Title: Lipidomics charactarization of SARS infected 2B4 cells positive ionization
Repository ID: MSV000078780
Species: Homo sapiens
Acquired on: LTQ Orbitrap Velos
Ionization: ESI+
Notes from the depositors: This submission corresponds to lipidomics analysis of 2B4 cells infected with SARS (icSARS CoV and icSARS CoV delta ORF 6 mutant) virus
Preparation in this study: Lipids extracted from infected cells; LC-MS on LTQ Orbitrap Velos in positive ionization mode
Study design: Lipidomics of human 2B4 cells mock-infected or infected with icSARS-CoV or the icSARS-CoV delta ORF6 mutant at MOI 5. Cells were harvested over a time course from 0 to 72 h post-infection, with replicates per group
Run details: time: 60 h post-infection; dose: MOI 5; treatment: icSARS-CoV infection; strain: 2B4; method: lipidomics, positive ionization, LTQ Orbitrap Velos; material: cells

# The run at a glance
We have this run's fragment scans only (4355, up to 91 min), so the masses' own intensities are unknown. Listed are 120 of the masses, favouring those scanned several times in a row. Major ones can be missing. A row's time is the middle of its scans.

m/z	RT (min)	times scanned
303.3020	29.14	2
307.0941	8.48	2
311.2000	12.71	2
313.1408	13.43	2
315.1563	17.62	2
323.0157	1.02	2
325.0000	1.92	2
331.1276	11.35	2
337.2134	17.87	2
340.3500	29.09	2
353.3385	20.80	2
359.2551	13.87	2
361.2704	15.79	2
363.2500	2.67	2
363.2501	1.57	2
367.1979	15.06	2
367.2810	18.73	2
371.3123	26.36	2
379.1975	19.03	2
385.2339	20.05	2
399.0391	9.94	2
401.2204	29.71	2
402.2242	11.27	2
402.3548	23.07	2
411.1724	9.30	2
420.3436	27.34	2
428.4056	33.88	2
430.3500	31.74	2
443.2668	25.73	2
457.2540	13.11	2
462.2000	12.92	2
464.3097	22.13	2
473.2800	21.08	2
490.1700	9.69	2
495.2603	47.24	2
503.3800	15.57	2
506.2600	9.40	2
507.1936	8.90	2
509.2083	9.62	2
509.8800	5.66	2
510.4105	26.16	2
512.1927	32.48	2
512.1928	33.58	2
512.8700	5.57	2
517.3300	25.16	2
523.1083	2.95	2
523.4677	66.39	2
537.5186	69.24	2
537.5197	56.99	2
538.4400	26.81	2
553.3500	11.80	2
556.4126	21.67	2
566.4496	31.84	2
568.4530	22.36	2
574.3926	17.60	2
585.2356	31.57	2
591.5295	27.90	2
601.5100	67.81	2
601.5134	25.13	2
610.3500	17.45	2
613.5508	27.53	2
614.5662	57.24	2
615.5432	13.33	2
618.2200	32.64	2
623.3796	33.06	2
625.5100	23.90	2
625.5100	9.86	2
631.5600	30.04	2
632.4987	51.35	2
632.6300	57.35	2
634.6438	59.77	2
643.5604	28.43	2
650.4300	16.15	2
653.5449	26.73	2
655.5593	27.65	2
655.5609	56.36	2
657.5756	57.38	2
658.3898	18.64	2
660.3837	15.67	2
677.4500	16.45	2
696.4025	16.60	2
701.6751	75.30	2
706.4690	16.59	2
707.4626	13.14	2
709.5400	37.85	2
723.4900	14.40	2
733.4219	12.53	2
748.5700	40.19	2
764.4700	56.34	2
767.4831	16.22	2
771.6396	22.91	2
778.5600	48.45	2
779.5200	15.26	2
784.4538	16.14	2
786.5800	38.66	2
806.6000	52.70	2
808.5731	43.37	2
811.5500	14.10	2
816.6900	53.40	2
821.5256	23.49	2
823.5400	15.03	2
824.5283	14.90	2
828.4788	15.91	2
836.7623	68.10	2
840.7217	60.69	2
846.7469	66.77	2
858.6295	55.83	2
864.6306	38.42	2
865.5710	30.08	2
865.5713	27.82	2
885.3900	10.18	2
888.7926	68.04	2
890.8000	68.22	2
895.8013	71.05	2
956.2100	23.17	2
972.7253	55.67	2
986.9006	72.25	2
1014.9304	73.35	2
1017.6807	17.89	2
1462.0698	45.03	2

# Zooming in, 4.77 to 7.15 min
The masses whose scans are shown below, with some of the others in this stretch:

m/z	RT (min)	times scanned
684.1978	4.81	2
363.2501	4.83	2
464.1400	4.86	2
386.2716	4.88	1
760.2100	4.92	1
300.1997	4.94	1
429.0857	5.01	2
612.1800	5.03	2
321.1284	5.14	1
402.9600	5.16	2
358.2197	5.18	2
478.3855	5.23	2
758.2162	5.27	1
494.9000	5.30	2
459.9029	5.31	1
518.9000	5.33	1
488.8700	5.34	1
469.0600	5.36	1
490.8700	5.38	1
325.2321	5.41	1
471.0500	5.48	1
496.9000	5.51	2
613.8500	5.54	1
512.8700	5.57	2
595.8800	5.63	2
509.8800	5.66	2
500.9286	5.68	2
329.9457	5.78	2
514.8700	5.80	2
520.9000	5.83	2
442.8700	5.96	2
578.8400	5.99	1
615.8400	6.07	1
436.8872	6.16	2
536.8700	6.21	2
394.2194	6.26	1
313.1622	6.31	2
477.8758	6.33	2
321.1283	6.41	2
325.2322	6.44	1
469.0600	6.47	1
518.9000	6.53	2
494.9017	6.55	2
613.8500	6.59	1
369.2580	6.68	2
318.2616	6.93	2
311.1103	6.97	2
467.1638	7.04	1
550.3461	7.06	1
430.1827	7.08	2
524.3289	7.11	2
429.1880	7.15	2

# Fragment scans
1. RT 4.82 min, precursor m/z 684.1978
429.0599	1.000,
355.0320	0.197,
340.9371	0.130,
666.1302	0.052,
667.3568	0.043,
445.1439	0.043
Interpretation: Reads as siloxane background ion. A better scan would help confirm this. Estimated probability 0.93.

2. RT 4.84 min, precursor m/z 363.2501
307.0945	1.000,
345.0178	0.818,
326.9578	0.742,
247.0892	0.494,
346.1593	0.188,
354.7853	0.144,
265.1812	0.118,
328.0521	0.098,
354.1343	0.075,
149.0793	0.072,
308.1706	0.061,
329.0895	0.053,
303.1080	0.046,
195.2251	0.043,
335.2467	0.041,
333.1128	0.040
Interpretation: Best ion formula, uncertain: C22H35O4+. A better scan would help confirm this. Some main peaks are unassigned, so the spectrum may be mixed.

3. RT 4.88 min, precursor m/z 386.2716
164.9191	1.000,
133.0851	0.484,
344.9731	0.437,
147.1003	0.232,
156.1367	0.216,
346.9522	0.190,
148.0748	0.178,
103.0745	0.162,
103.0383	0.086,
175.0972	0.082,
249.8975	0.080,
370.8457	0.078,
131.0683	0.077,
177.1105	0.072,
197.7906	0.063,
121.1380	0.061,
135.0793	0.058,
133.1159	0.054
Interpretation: Best ion formula, uncertain: C17H40NO8+.

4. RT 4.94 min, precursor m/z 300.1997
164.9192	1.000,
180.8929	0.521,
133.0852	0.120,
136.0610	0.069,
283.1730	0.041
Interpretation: Composition C12H30NO7+; not identified further. Some main peaks are unassigned, so the spectrum may be mixed.

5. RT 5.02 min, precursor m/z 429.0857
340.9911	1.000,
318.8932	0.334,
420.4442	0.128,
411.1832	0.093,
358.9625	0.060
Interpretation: Reads as siloxane background ion. A better scan would help confirm this. Estimated probability 0.93.

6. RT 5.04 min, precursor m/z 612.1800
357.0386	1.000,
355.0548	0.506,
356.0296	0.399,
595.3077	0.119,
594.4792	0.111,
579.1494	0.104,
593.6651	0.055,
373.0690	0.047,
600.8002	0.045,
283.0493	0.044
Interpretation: Reads as siloxane background ion. A better scan would help confirm this. Estimated probability 0.93.

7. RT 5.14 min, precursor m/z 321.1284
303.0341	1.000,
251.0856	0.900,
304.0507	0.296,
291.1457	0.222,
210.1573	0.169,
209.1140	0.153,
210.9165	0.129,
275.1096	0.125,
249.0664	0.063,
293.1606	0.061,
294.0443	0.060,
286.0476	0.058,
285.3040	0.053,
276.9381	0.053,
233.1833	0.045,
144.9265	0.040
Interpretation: Best ion formula, uncertain: C15H22NaO6+. A better scan would help confirm this. Some main peaks are unassigned, so the spectrum may be mixed.

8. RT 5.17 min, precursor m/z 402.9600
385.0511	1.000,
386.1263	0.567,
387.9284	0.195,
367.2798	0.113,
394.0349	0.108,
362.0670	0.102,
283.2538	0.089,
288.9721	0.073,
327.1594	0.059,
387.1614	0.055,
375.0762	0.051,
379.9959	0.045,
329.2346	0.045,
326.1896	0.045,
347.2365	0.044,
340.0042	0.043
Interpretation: Reads as inorganic or metal-containing ion. A better scan would help confirm this. Estimated probability 0.77.

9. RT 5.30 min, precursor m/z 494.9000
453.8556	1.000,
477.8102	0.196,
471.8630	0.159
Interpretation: Reads as inorganic or metal-containing ion. Estimated probability 0.65.

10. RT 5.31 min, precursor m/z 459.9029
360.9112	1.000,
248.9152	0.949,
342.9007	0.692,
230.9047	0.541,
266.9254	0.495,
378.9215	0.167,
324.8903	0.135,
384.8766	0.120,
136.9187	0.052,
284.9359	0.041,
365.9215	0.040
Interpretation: Reads as inorganic or metal-containing ion. Estimated probability 0.80.

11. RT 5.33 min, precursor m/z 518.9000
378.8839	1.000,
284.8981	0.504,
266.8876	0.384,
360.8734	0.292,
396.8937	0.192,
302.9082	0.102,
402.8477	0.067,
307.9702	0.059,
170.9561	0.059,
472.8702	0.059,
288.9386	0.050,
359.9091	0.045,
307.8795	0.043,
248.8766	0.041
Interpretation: Reads as inorganic or metal-containing ion. Estimated probability 0.80.

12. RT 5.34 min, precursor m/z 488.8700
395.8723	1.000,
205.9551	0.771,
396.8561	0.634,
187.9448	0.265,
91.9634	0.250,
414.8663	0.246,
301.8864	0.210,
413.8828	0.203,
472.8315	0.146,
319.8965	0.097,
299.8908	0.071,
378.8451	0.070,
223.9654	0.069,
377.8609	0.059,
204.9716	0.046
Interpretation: Reads as inorganic or metal-containing ion. Estimated probability 0.80.

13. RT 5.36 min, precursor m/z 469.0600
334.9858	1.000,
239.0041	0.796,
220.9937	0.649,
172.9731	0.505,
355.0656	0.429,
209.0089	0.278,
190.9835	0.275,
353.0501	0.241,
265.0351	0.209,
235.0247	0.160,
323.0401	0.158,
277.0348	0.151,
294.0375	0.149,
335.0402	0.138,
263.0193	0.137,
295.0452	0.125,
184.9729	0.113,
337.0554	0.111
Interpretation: Reads as metal adduct ion. Estimated probability 0.51.

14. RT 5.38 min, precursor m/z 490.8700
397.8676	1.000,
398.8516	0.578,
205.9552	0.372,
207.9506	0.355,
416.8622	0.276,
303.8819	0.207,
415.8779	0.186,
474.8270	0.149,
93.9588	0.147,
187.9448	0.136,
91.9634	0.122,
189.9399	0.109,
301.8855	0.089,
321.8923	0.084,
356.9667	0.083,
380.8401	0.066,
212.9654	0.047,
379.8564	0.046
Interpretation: Reads as inorganic or metal-containing ion. Estimated probability 0.80.

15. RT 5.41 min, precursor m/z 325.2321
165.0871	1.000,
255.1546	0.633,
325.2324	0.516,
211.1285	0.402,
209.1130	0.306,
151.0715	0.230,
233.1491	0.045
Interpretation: Tentative formulas, best first: C17H34NaO4+ 0.26.

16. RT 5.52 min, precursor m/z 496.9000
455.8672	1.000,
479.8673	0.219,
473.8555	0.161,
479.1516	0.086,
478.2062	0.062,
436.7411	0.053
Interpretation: Reads as inorganic or metal-containing ion. Estimated probability 0.65.

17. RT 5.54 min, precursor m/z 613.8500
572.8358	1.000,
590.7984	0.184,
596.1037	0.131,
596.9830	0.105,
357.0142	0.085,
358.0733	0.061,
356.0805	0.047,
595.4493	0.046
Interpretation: Reads as inorganic or metal-containing ion. A better scan would help confirm this. Estimated probability 0.78.

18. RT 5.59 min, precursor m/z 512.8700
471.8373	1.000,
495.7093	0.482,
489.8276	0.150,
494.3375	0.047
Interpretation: Reads as inorganic or metal-containing ion. Estimated probability 0.80.

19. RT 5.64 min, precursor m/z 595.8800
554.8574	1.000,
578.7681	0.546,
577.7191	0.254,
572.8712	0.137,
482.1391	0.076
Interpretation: Reads as inorganic or metal-containing ion. Estimated probability 0.80.

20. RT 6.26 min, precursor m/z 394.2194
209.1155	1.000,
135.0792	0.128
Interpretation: [M+NH4]+ of C21H28O6: Bisphenol A bis(2,3-dihydroxypropyl) ether, CC(C)(c1ccc(OCC(O)CO)cc1)c1ccc(OCC(O)CO)cc1. Estimated probability 0.97. Class: Benzene and substituted derivatives.
Peaks: m/z 135.0792 C9H11O+; m/z 209.1155 C12H17O3+ (*C(C)(C)c1ccc(OCC(O)CO)cc1)
Chance of each structure for C21H28O6 [M+NH4]+: Bisphenol A bis(2,3-dihydroxypropyl) ether, CC(C)(c1ccc(OCC(O)CO)cc1)c1ccc(OCC(O)CO)cc1: 0.97; other: 0.03

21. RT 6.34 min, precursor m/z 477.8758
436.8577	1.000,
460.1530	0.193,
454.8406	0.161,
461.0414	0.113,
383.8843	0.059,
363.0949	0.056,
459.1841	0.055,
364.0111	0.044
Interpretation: Reads as inorganic or metal-containing ion. A better scan would help confirm this. Estimated probability 0.78.

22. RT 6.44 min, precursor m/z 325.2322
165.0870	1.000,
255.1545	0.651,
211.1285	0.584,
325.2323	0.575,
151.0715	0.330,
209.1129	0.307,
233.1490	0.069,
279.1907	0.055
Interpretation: Tentative formulas, best first: C17H34NaO4+ 0.27.

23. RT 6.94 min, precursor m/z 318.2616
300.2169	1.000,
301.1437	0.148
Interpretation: Best ion formula, uncertain: C17H36NO4+. A better scan would help confirm this. Some main peaks are unassigned, so the spectrum may be mixed.

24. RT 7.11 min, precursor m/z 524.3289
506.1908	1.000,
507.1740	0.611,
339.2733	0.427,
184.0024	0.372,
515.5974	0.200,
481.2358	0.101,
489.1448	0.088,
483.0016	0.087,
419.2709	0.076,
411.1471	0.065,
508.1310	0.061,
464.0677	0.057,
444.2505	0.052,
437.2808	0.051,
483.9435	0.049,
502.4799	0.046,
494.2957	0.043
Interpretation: Composition C25H51NO8P+; not identified further. A better scan would help confirm this. Some main peaks are unassigned, so the spectrum may be mixed.

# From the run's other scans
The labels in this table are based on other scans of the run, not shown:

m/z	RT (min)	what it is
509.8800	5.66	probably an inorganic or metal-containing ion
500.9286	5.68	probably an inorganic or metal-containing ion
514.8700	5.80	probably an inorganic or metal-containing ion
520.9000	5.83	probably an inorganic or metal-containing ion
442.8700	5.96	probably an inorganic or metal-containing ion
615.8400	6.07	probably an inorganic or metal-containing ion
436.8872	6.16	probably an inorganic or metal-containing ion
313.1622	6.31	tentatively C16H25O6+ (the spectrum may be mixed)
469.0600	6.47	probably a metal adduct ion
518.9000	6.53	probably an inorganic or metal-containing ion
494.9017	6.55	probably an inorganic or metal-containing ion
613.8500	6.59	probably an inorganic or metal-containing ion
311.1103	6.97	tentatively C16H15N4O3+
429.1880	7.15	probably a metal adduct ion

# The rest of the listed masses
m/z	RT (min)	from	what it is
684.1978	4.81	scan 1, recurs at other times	probably a siloxane background ion (perhaps background, or a peak's tail)
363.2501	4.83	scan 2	tentatively C22H35O4+ (the spectrum may be mixed)
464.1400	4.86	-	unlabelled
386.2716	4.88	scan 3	tentatively C17H40NO8+
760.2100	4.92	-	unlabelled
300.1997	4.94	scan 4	probably C12H30NO7+ (the spectrum may be mixed)
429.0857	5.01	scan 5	probably a siloxane background ion
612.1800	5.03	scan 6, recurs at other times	probably a siloxane background ion (perhaps background, or a peak's tail)
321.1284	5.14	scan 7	tentatively C15H22NaO6+ (the spectrum may be mixed)
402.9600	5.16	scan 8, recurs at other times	probably an inorganic or metal-containing ion (perhaps background, or a peak's tail)
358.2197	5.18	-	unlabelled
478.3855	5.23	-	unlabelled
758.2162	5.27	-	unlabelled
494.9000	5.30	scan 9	probably an inorganic or metal-containing ion
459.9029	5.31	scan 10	probably an inorganic or metal-containing ion
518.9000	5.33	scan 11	probably an inorganic or metal-containing ion
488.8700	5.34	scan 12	probably an inorganic or metal-containing ion
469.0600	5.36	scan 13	probably a metal adduct ion
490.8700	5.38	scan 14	probably an inorganic or metal-containing ion
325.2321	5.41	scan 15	unlabelled
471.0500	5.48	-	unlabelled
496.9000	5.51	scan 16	probably an inorganic or metal-containing ion
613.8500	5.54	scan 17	probably an inorganic or metal-containing ion
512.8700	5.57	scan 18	probably an inorganic or metal-containing ion
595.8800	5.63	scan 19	probably an inorganic or metal-containing ion
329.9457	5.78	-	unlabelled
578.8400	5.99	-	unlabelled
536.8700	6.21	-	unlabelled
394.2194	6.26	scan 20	Bisphenol A bis(2,3-dihydroxypropyl) ether, C21H28O6 [M+NH4]+, usually a lab contaminant
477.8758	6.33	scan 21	probably an inorganic or metal-containing ion
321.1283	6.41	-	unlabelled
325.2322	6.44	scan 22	unlabelled
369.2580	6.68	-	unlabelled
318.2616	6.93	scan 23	tentatively C17H36NO4+ (the spectrum may be mixed)
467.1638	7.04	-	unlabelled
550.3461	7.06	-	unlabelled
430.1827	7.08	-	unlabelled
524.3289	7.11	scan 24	probably C25H51NO8P+ (the spectrum may be mixed)